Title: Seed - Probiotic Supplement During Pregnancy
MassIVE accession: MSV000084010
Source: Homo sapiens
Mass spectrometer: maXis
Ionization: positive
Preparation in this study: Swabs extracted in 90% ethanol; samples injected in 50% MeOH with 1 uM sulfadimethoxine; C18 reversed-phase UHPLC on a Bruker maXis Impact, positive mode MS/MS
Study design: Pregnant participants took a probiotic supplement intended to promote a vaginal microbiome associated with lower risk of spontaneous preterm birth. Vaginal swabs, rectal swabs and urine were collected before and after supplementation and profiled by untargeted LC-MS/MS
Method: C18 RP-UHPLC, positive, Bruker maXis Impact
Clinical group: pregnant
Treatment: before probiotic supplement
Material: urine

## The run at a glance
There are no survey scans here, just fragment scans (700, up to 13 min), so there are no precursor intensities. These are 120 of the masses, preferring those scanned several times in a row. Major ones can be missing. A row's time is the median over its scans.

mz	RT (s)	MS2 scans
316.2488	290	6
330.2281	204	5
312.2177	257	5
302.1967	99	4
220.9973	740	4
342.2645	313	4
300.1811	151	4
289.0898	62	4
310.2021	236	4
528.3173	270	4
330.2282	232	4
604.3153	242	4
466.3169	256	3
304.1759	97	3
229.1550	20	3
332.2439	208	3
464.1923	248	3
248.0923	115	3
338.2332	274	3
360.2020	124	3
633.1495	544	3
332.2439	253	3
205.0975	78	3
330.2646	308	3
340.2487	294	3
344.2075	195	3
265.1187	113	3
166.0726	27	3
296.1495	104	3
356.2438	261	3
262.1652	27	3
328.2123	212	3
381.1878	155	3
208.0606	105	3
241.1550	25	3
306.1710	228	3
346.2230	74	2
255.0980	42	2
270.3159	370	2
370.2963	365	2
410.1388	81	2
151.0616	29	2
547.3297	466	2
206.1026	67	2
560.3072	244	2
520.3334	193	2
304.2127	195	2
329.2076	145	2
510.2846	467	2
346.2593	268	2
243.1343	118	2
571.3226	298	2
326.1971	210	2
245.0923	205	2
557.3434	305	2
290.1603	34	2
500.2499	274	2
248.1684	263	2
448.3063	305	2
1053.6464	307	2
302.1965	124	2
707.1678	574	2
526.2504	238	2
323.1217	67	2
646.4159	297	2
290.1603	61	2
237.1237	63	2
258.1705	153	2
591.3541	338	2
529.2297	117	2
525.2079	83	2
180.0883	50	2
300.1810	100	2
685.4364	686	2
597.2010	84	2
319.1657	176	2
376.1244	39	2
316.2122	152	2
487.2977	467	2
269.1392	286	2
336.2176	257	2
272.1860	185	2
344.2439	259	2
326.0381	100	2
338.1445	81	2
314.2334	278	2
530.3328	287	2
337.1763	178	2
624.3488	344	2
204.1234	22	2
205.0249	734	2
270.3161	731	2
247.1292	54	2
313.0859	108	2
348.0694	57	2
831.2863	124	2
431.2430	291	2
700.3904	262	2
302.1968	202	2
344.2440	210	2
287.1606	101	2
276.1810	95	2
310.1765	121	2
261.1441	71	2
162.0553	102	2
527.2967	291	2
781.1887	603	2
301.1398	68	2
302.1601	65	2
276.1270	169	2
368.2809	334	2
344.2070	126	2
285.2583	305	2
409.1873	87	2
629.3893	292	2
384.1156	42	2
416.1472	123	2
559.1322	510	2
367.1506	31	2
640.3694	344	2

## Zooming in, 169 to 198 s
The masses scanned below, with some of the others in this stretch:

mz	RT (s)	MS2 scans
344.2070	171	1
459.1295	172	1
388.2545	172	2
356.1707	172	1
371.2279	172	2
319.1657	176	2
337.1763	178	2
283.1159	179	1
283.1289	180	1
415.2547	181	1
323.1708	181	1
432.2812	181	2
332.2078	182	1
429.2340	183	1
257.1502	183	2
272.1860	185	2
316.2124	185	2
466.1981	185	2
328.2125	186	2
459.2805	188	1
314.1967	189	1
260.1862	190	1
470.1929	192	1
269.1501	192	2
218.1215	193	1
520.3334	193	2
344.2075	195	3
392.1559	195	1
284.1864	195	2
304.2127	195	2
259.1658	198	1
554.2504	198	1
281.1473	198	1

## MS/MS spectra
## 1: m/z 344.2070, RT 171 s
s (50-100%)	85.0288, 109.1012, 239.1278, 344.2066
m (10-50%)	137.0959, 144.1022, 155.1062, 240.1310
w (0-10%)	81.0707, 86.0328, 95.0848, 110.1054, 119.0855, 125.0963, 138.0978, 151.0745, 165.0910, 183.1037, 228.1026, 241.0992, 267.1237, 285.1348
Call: [M+H]+ of CAR 10:2;O2, C17H29NO6 (rule-based lipid annotation).
Assigned peaks:
m/z 85.0288 C4H5O2+
m/z 95.0848 C7H11+
m/z 109.1012 C8H13+
m/z 137.0959 C9H13O+
m/z 144.1022 C7H14NO2+
m/z 155.1062 C9H15O2+
m/z 165.0910 C10H13O2+
m/z 239.1278 C13H19O4+
m/z 344.2066 C17H30NO6+ (precursor)

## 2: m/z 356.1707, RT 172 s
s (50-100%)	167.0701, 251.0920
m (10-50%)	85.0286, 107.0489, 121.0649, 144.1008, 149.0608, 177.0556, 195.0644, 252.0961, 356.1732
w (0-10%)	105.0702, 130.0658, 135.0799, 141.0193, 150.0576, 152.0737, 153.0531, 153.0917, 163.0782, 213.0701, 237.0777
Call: The ion is C17H26NO7+.
Assigned peaks:
m/z 85.0286 C4H5O2+
m/z 105.0702 C8H9+
m/z 107.0489 C7H7O+
m/z 121.0649 C8H9O+
m/z 130.0658 C9H8N+
m/z 135.0799 C9H11O+
m/z 141.0193 C6H5O4+
m/z 149.0608 C9H9O2+
m/z 153.0917 C9H13O2+
m/z 167.0701 C9H11O3+
m/z 177.0556 C10H9O3+
m/z 251.0920 C13H15O5+
m/z 356.1732 C17H26NO7+ (precursor)

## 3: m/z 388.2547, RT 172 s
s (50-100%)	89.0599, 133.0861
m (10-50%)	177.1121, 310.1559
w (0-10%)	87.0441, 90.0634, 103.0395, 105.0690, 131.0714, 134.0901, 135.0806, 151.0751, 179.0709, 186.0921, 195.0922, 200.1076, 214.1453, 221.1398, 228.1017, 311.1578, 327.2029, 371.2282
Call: Likely Octaethylene glycol, OCCOCCOCCOCCOCCOCCOCCOCCO (C16H34O9, [M+NH4]+). Likely class: Organooxygen compounds.
Assigned peaks:
m/z 89.0599 C4H9O2+ (*CCOCCO)
m/z 133.0861 C6H13O3+ (*CCOCCOCCO)
m/z 151.0751 C9H11O2+
m/z 177.1121 C8H17O4+ (*CCOCCOCCOCCO)
m/z 186.0921 C12H12NO+
m/z 200.1076 C13H14NO+
m/z 371.2282 C16H35O9+ (loss of NH3)
Structure candidates for C16H34O9 [M+NH4]+, most likely first:
0.90 Octaethylene glycol, OCCOCCOCCOCCOCCOCCOCCOCCO
0.10 none of these

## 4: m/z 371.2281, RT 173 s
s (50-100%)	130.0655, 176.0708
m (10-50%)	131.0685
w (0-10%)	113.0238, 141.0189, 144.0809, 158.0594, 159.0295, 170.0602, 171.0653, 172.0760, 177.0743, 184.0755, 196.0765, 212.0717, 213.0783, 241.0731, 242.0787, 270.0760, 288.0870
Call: Elutes with scan 3, and the two masses fit one molecule, C16H34O9, as [M+NH4]+ there and [M+H]+ here. So this ion is probably C16H35O9+.

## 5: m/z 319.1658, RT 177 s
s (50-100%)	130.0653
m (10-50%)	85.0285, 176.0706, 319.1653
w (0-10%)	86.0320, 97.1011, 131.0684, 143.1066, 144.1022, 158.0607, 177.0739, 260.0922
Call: [M+H]+ of C17H22N2O4; best candidate, uncertain: C[N+](C)(C)CC(CC(=O)[O-])OC(=O)Cc1c[nH]c2ccccc12. Likely class: Indoles and derivatives.
Assigned peaks:
m/z 85.0285 C4H5O2+
m/z 130.0653 C9H8N+
m/z 143.1066 C8H15O2+
m/z 144.1022 C7H14NO2+
m/z 176.0706 C10H10NO2+
m/z 260.0922 C14H14NO4+ (loss of C3H9N)
m/z 319.1653 C17H23N2O4+ (precursor)
Structure candidates for C17H22N2O4 [M+H]+, most likely first:
0.64 C[N+](C)(C)CC(CC(=O)[O-])OC(=O)Cc1c[nH]c2ccccc12
0.36 none of these

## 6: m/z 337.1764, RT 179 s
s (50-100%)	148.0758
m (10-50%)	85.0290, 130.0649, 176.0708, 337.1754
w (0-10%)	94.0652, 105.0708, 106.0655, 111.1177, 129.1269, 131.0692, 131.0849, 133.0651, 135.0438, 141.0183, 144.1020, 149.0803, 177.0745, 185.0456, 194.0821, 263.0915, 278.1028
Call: Tentative composition C17H25N2O5+.
Assigned peaks:
m/z 85.0290 C4H5O2+
m/z 94.0652 C6H8N+
m/z 105.0708 C8H9+
m/z 129.1269 C8H17O+
m/z 130.0649 C9H8N+
m/z 133.0651 C9H9O+
m/z 135.0438 C8H7O2+
m/z 141.0183 C6H5O4+
m/z 144.1020 C7H14NO2+
m/z 148.0758 C9H10NO+
m/z 176.0708 C10H10NO2+
m/z 337.1754 C17H25N2O5+ (precursor)
Structure candidates for C17H24N2O5 [M+H]+, most likely first:
0.14 C[N+](C)(C)CC(CC(=O)[O-])OC(=O)CCC(=O)Nc1ccccc1 (in silico)
0.86 none of these

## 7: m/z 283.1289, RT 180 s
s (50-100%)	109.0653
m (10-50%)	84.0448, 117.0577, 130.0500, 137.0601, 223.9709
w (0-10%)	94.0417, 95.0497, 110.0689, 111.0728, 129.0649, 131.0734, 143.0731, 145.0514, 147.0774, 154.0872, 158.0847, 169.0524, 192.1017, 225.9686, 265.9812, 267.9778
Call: The ion is C13H19N2O5+. Likely class: Carboxylic acids and derivatives.
Assigned peaks:
m/z 84.0448 C4H6NO+
m/z 109.0653 C7H9O+
m/z 117.0577 C8H7N+•
m/z 130.0500 C5H8NO3+
m/z 137.0601 C8H9O2+
m/z 154.0872 C8H12NO2+

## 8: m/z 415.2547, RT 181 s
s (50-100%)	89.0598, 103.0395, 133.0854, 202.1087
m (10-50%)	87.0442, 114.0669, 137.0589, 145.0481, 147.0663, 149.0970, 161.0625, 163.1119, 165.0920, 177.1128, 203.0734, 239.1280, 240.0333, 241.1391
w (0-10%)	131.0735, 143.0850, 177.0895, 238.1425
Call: Likely Nonaethylene glycol, OCCOCCOCCOCCOCCOCCOCCOCCOCCO (C18H38O10, [M+H]+). Likely class: Organooxygen compounds.
Assigned peaks:
m/z 87.0442 C4H7O2+
m/z 89.0598 C4H9O2+ (*CCOCCO)
m/z 103.0395 C4H7O3+
m/z 133.0854 C6H13O3+ (*CCOCCOCCO)
m/z 143.0850 C11H11+
m/z 147.0663 C6H11O4+
m/z 149.0970 C10H13O+
m/z 163.1119 C11H15O+
m/z 165.0920 C10H13O2+
m/z 177.1128 C8H17O4+ (*CCOCCOCCOCCO)
Structure candidates for C18H38O10 [M+H]+, most likely first:
0.82 Nonaethylene glycol, OCCOCCOCCOCCOCCOCCOCCOCCOCCO
0.18 none of these

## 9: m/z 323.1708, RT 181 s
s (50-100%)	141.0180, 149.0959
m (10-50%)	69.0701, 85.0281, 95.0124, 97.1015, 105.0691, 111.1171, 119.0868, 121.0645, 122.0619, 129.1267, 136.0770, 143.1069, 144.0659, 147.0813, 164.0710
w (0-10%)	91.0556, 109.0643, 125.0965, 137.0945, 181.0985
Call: Tentative composition C14H27O8+.
Assigned peaks:
m/z 69.0701 C5H9+
m/z 85.0281 C4H5O2+
m/z 95.0124 C5H3O2+
m/z 97.1015 C7H13+
m/z 105.0691 C8H9+
m/z 109.0643 C7H9O+
m/z 111.1171 C8H15+
m/z 121.0645 C8H9O+
m/z 125.0965 C8H13O+
m/z 129.1267 C8H17O+
m/z 141.0180 C6H5O4+
m/z 143.1069 C8H15O2+
m/z 147.0813 C10H11O+
m/z 149.0959 C10H13O+

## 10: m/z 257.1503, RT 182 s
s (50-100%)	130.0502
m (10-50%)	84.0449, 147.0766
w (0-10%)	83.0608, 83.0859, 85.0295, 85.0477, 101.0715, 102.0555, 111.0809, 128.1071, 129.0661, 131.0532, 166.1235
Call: Likely formula C12H20N2O4 ([M+H]+, ion C12H21N2O4+). Likely class: Carboxylic acids and derivatives.
Assigned peaks:
m/z 83.0859 C6H11+
m/z 84.0449 C4H6NO+
m/z 111.0809 C7H11O+
m/z 128.1071 C7H14NO+
m/z 129.0661 C5H9N2O2+
m/z 130.0502 C5H8NO3+
m/z 147.0766 C5H11N2O3+
Structure candidates for C12H20N2O4 [M+H]+, most likely first:
0.17 N(2)-[(2E)-3-methylhex-2-enoyl]-glutamine, CCCC(C)=CC(=O)NC(CCC(N)=O)C(=O)O
0.06 5-amino-2-(hept-2-enoylamino)-5-oxopentanoic acid, CCCCC=CC(=O)NC(CCC(N)=O)C(=O)O (in silico)
0.77 none of these

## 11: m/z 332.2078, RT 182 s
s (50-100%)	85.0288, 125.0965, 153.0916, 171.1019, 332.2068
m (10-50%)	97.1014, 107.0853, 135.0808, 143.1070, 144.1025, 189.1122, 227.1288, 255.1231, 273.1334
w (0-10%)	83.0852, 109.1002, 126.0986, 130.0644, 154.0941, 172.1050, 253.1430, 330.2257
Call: Fragments are those of a acylcarnitine. Mass fits CAR 9:1;O2, C16H29NO6, as [M+H]+. The places of the oxygens and of any double bond are not determined.
Assigned peaks:
m/z 83.0852 C6H11+
m/z 85.0288 C4H5O2+
m/z 97.1014 C7H13+
m/z 107.0853 C8H11+
m/z 125.0965 C8H13O+
m/z 130.0644 C9H8N+
m/z 135.0808 C9H11O+
m/z 143.1070 C8H15O2+
m/z 144.1025 C7H14NO2+
m/z 153.0916 C9H13O2+
m/z 171.1019 C9H15O3+
m/z 189.1122 C9H17O4+
m/z 227.1288 C12H19O4+
m/z 253.1430 C14H21O4+
m/z 255.1231 C13H19O5+
m/z 273.1334 C13H21O6+ (loss of C3H9N)
m/z 332.2068 C16H30NO6+ (precursor)

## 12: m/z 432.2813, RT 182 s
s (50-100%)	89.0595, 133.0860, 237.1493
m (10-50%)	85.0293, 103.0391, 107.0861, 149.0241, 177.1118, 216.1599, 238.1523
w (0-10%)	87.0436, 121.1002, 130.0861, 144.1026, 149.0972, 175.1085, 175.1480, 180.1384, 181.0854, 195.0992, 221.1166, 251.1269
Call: Comes out with scan 8, and the two masses fit one molecule, C18H38O10, as [M+H]+ there and [M+NH4]+ here. That would make the ion C18H42NO10+.
Assigned peaks:
m/z 85.0293 C4H5O2+
m/z 87.0436 C4H7O2+
m/z 89.0595 C4H9O2+
m/z 103.0391 C4H7O3+
m/z 107.0861 C8H11+
m/z 133.0860 C6H13O3+
m/z 149.0241 C8H5O3+
m/z 149.0972 C10H13O+
m/z 175.1480 C13H19+
m/z 177.1118 C8H17O4+
m/z 180.1384 C11H18NO+
m/z 181.0854 C10H13O3+
m/z 216.1599 C11H22NO3+
m/z 221.1166 C13H17O3+
m/z 237.1493 C14H21O3+

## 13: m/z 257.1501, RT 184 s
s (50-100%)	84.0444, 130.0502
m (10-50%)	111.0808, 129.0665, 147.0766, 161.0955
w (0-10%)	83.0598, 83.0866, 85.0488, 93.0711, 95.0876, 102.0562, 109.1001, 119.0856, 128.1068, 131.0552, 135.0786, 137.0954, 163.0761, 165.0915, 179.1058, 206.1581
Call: Likely formula C12H20N2O4 ([M+H]+, ion C12H21N2O4+). Likely class: Carboxylic acids and derivatives. This scan alone may not settle the call.
Assigned peaks:
m/z 83.0866 C6H11+
m/z 84.0444 C4H6NO+
m/z 111.0808 C7H11O+
m/z 119.0856 C9H11+
m/z 128.1068 C7H14NO+
m/z 129.0665 C5H9N2O2+
m/z 130.0502 C5H8NO3+
m/z 137.0954 C9H13O+
m/z 147.0766 C5H11N2O3+
m/z 161.0955 C11H13O+
m/z 163.0761 C10H11O2+
m/z 165.0915 C10H13O2+ (loss of C2H8N2O2)
Structure candidates for C12H20N2O4 [M+H]+, most likely first:
0.14 N(2)-[(2E)-3-methylhex-2-enoyl]-glutamine, CCCC(C)=CC(=O)NC(CCC(N)=O)C(=O)O
0.13 5-amino-2-(hept-2-enoylamino)-5-oxopentanoic acid, CCCCC=CC(=O)NC(CCC(N)=O)C(=O)O (in silico)
0.73 none of these

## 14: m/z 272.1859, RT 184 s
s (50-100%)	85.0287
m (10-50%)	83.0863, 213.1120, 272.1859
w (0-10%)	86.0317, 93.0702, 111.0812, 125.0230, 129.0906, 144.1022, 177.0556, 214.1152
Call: acylcarnitine; CAR 7:1; C14H25NO4; [M+H]+.
Assigned peaks:
m/z 83.0863 C6H11+
m/z 85.0287 C4H5O2+
m/z 144.1022 C7H14NO2+
m/z 213.1120 C11H17O4+ (loss of C3H9N)
m/z 272.1859 C14H26NO4+ (precursor)

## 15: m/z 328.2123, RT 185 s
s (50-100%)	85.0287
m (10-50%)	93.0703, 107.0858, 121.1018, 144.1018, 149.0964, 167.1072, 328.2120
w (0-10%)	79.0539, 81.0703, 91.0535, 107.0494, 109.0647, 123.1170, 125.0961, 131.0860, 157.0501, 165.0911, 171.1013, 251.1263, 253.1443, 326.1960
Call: [M+H]+ of CAR 10:2;O, C17H29NO5 (rule-based lipid annotation).
Assigned peaks:
m/z 79.0539 C6H7+
m/z 81.0703 C6H9+
m/z 85.0287 C4H5O2+
m/z 93.0703 C7H9+
m/z 107.0858 C8H11+
m/z 109.0647 C7H9O+
m/z 121.1018 C9H13+
m/z 123.1170 C9H15+
m/z 125.0961 C8H13O+
m/z 131.0860 C10H11+
m/z 144.1018 C7H14NO2+
m/z 149.0964 C10H13O+
m/z 157.0501 C7H9O4+
m/z 165.0911 C10H13O2+
m/z 167.1072 C10H15O2+
m/z 171.1013 C9H15O3+
m/z 253.1443 C14H21O4+ (loss of C3H9NO)
m/z 328.2120 C17H30NO5+ (precursor)

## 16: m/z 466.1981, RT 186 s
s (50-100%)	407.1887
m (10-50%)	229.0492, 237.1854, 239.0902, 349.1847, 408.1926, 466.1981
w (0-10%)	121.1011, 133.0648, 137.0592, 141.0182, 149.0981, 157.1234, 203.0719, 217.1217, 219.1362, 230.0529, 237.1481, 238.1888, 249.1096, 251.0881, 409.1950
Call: Tentative composition C25H28N3O6+.

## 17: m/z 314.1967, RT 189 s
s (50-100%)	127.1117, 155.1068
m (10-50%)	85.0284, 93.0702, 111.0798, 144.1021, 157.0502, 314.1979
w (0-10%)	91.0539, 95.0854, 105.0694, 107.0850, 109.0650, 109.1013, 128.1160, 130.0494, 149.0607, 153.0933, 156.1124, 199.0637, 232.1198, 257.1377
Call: Likely formula C16H27NO5 ([M+H]+, ion C16H28NO5+).
Assigned peaks:
m/z 85.0284 C4H5O2+
m/z 91.0539 C7H7+
m/z 93.0702 C7H9+
m/z 95.0854 C7H11+
m/z 105.0694 C8H9+
m/z 107.0850 C8H11+
m/z 109.0650 C7H9O+
m/z 109.1013 C8H13+
m/z 111.0798 C7H11O+
m/z 127.1117 C8H15O+
m/z 130.0494 C5H8NO3+
m/z 144.1021 C7H14NO2+
m/z 155.1068 C9H15O2+
m/z 157.0502 C7H9O4+
m/z 314.1979 C16H28NO5+ (precursor)

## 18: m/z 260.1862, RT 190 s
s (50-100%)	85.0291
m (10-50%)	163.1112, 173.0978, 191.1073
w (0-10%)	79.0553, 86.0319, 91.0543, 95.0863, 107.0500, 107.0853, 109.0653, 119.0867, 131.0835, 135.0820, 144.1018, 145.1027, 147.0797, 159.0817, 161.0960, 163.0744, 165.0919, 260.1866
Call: The ion is C13H26NO4+.
Assigned peaks:
m/z 79.0553 C6H7+
m/z 85.0291 C4H5O2+
m/z 91.0543 C7H7+
m/z 95.0863 C7H11+
m/z 107.0500 C7H7O+
m/z 107.0853 C8H11+
m/z 109.0653 C7H9O+
m/z 144.1018 C7H14NO2+
m/z 147.0797 C10H11O+
m/z 161.0960 C11H13O+
m/z 163.1112 C11H15O+
m/z 165.0919 C10H13O2+
m/z 260.1866 C13H26NO4+ (precursor)

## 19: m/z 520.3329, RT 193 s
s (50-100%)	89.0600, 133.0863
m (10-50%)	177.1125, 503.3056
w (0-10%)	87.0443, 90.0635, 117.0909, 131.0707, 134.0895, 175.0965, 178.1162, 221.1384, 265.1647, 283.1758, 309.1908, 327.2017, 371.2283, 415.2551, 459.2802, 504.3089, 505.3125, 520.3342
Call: C22H46O12, seen as [M+NH4]+. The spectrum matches undecaethylene glycol, OCCOCCOCCOCCOCCOCCOCCOCCOCCOCCOCCO (MSI level 2).
Assigned peaks:
m/z 87.0443 C4H7O2+
m/z 89.0600 C4H9O2+ (*CCOCCO)
m/z 131.0707 C6H11O3+
m/z 133.0863 C6H13O3+ (*CCOCCOCCO)
m/z 175.0965 C8H15O4+
m/z 177.1125 C8H17O4+ (*CCOCCOCCOCCO)
m/z 221.1384 C10H21O5+ (*CCOCCOCCOCCOCCO)
m/z 503.3056 C22H47O12+ (loss of NH3)
m/z 520.3342 C22H50NO12+ (precursor)

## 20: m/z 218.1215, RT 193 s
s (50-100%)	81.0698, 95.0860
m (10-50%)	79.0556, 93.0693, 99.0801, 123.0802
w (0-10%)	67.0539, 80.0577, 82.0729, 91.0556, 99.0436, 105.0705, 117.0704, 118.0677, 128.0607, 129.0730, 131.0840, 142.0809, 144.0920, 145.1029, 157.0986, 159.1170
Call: The ion is C10H20NO2S+.
Assigned peaks:
m/z 67.0539 C5H7+
m/z 81.0698 C6H9+
m/z 93.0693 C7H9+
m/z 95.0860 C7H11+
m/z 99.0436 C5H7O2+
m/z 99.0801 C6H11O+
m/z 105.0705 C8H9+
m/z 117.0704 C9H9+
m/z 123.0802 C8H11O+
m/z 129.0730 C7H13S+ (loss of C3H7NO2)

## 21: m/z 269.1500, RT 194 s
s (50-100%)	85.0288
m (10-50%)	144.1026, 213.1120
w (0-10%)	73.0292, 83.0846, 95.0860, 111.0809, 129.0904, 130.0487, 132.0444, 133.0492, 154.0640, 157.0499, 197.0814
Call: Tentative composition C13H21N2O4+.
Assigned peaks:
m/z 85.0288 C4H5O2+
m/z 111.0809 C7H11O+
m/z 129.0904 C7H13O2+
m/z 132.0444 C8H6NO+
m/z 144.1026 C7H14NO2+
m/z 213.1120 C11H17O4+ (loss of C2H4N2)
Structure candidates for C13H20N2O4 [M+H]+, most likely first:
0.07 Cn1cccc1C(=O)OC(CC(=O)[O-])C[N+](C)(C)C (in silico)
0.04 C[N+](C)(C)CC(CC(=O)[O-])OC(=O)Cn1cccc1 (in silico)
0.89 none of these

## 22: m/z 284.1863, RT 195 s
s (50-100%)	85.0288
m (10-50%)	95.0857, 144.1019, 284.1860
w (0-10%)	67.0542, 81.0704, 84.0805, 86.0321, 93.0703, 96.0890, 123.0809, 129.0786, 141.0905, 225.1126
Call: [M+H]+ of CAR 8:2, C15H25NO4 (rule-based lipid annotation).
Assigned peaks:
m/z 85.0288 C4H5O2+
m/z 95.0857 C7H11+
m/z 123.0809 C8H11O+
m/z 144.1019 C7H14NO2+
m/z 225.1126 C12H17O4+ (loss of C3H9N)
m/z 284.1860 C15H26NO4+ (precursor)

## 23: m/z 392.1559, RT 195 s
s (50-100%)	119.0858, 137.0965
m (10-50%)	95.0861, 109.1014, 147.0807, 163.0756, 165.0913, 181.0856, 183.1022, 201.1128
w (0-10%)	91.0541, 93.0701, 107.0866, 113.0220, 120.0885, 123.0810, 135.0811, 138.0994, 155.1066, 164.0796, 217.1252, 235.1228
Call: Likely formula C16H22O10 ([M+NH4]+, ion C16H26NO10+).
Assigned peaks:
m/z 91.0541 C7H7+
m/z 93.0701 C7H9+
m/z 95.0861 C7H11+
m/z 107.0866 C8H11+
m/z 109.1014 C8H13+
m/z 119.0858 C9H11+
m/z 123.0810 C8H11O+
m/z 135.0811 C9H11O+
m/z 137.0965 C9H13O+
m/z 147.0807 C10H11O+
m/z 155.1066 C9H15O2+
m/z 163.0756 C10H11O2+
m/z 165.0913 C10H13O2+
m/z 181.0856 C10H13O3+
m/z 183.1022 C10H15O3+
m/z 201.1128 C10H17O4+

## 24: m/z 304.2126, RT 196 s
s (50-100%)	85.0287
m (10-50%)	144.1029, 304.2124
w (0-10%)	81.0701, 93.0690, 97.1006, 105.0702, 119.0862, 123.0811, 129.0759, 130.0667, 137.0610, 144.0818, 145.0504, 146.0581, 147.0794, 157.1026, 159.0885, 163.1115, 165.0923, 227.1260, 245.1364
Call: acylcarnitine; CAR 8:0;O; C15H29NO5; [M+H]+.
Assigned peaks:
m/z 81.0701 C6H9+
m/z 85.0287 C4H5O2+
m/z 97.1006 C7H13+
m/z 105.0702 C8H9+
m/z 119.0862 C9H11+
m/z 123.0811 C8H11O+
m/z 144.0818 C10H10N+
m/z 144.1029 C7H14NO2+
m/z 145.0504 C6H9O4+
m/z 163.1115 C11H15O+
m/z 304.2124 C15H30NO5+ (precursor)

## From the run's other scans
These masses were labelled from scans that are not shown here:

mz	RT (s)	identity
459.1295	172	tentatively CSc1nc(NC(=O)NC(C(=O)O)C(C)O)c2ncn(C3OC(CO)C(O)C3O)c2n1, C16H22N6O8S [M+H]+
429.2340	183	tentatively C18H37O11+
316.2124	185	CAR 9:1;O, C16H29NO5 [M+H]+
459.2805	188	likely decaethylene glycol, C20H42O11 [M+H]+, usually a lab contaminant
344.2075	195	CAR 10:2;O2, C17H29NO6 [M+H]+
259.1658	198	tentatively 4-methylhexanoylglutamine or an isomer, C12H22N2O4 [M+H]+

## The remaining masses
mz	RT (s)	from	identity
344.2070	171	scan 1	CAR 10:2;O2, C17H29NO6 [M+H]+
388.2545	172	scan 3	likely Octaethylene glycol, C16H34O9 [M+NH4]+, usually a lab contaminant
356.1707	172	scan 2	C17H26NO7+
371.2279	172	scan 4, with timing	probably [M+H]+ of the molecule that gives 388.2545 (likely Octaethylene glycol), usually a lab contaminant
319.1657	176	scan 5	tentatively C[N+](C)(C)CC(CC(=O)[O-])OC(=O)Cc1c[nH]c2ccccc12, C17H22N2O4 [M+H]+
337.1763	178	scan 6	tentatively C17H25N2O5+
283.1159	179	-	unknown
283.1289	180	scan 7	C13H19N2O5+
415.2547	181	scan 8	likely Nonaethylene glycol, C18H38O10 [M+H]+, usually a lab contaminant
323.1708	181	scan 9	tentatively C14H27O8+
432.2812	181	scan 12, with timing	probably [M+NH4]+ of the molecule that gives 415.2547 (likely Nonaethylene glycol), usually a lab contaminant
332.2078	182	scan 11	CAR 9:1;O2, C16H29NO6 [M+H]+
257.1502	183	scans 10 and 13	probably C12H20N2O4 [M+H]+
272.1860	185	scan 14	CAR 7:1, C14H25NO4 [M+H]+
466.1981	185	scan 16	tentatively C25H28N3O6+
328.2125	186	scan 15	CAR 10:2;O, C17H29NO5 [M+H]+
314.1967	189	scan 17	probably C16H27NO5 [M+H]+
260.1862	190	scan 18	C13H26NO4+
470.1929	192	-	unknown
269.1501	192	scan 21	tentatively C13H21N2O4+
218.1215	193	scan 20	C10H20NO2S+
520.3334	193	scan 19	putatively undecaethylene glycol, C22H46O12 [M+NH4]+, usually a lab contaminant
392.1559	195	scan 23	probably C16H22O10 [M+NH4]+
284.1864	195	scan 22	CAR 8:2, C15H25NO4 [M+H]+
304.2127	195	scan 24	CAR 8:0;O, C15H29NO5 [M+H]+
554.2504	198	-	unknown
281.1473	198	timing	probably [M+Na]+ of the molecule that gives 259.1658 (tentatively 4-methylhexanoylglutamine or an isomer)

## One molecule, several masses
- At 172 s, 2 masses probably come from one molecule, likely Octaethylene glycol (C16H34O9), usually a lab contaminant: 388.2545 [M+NH4]+ and 371.2279 [M+H]+.
- At 181 s, 2 masses probably come from one molecule, likely Nonaethylene glycol (C18H38O10), usually a lab contaminant: 415.2547 [M+H]+ and 432.2812 [M+NH4]+.
- At 198 s, 2 masses probably come from one molecule, tentatively 4-methylhexanoylglutamine or an isomer (C12H22N2O4): 259.1658 [M+H]+ and 281.1473 [M+Na]+.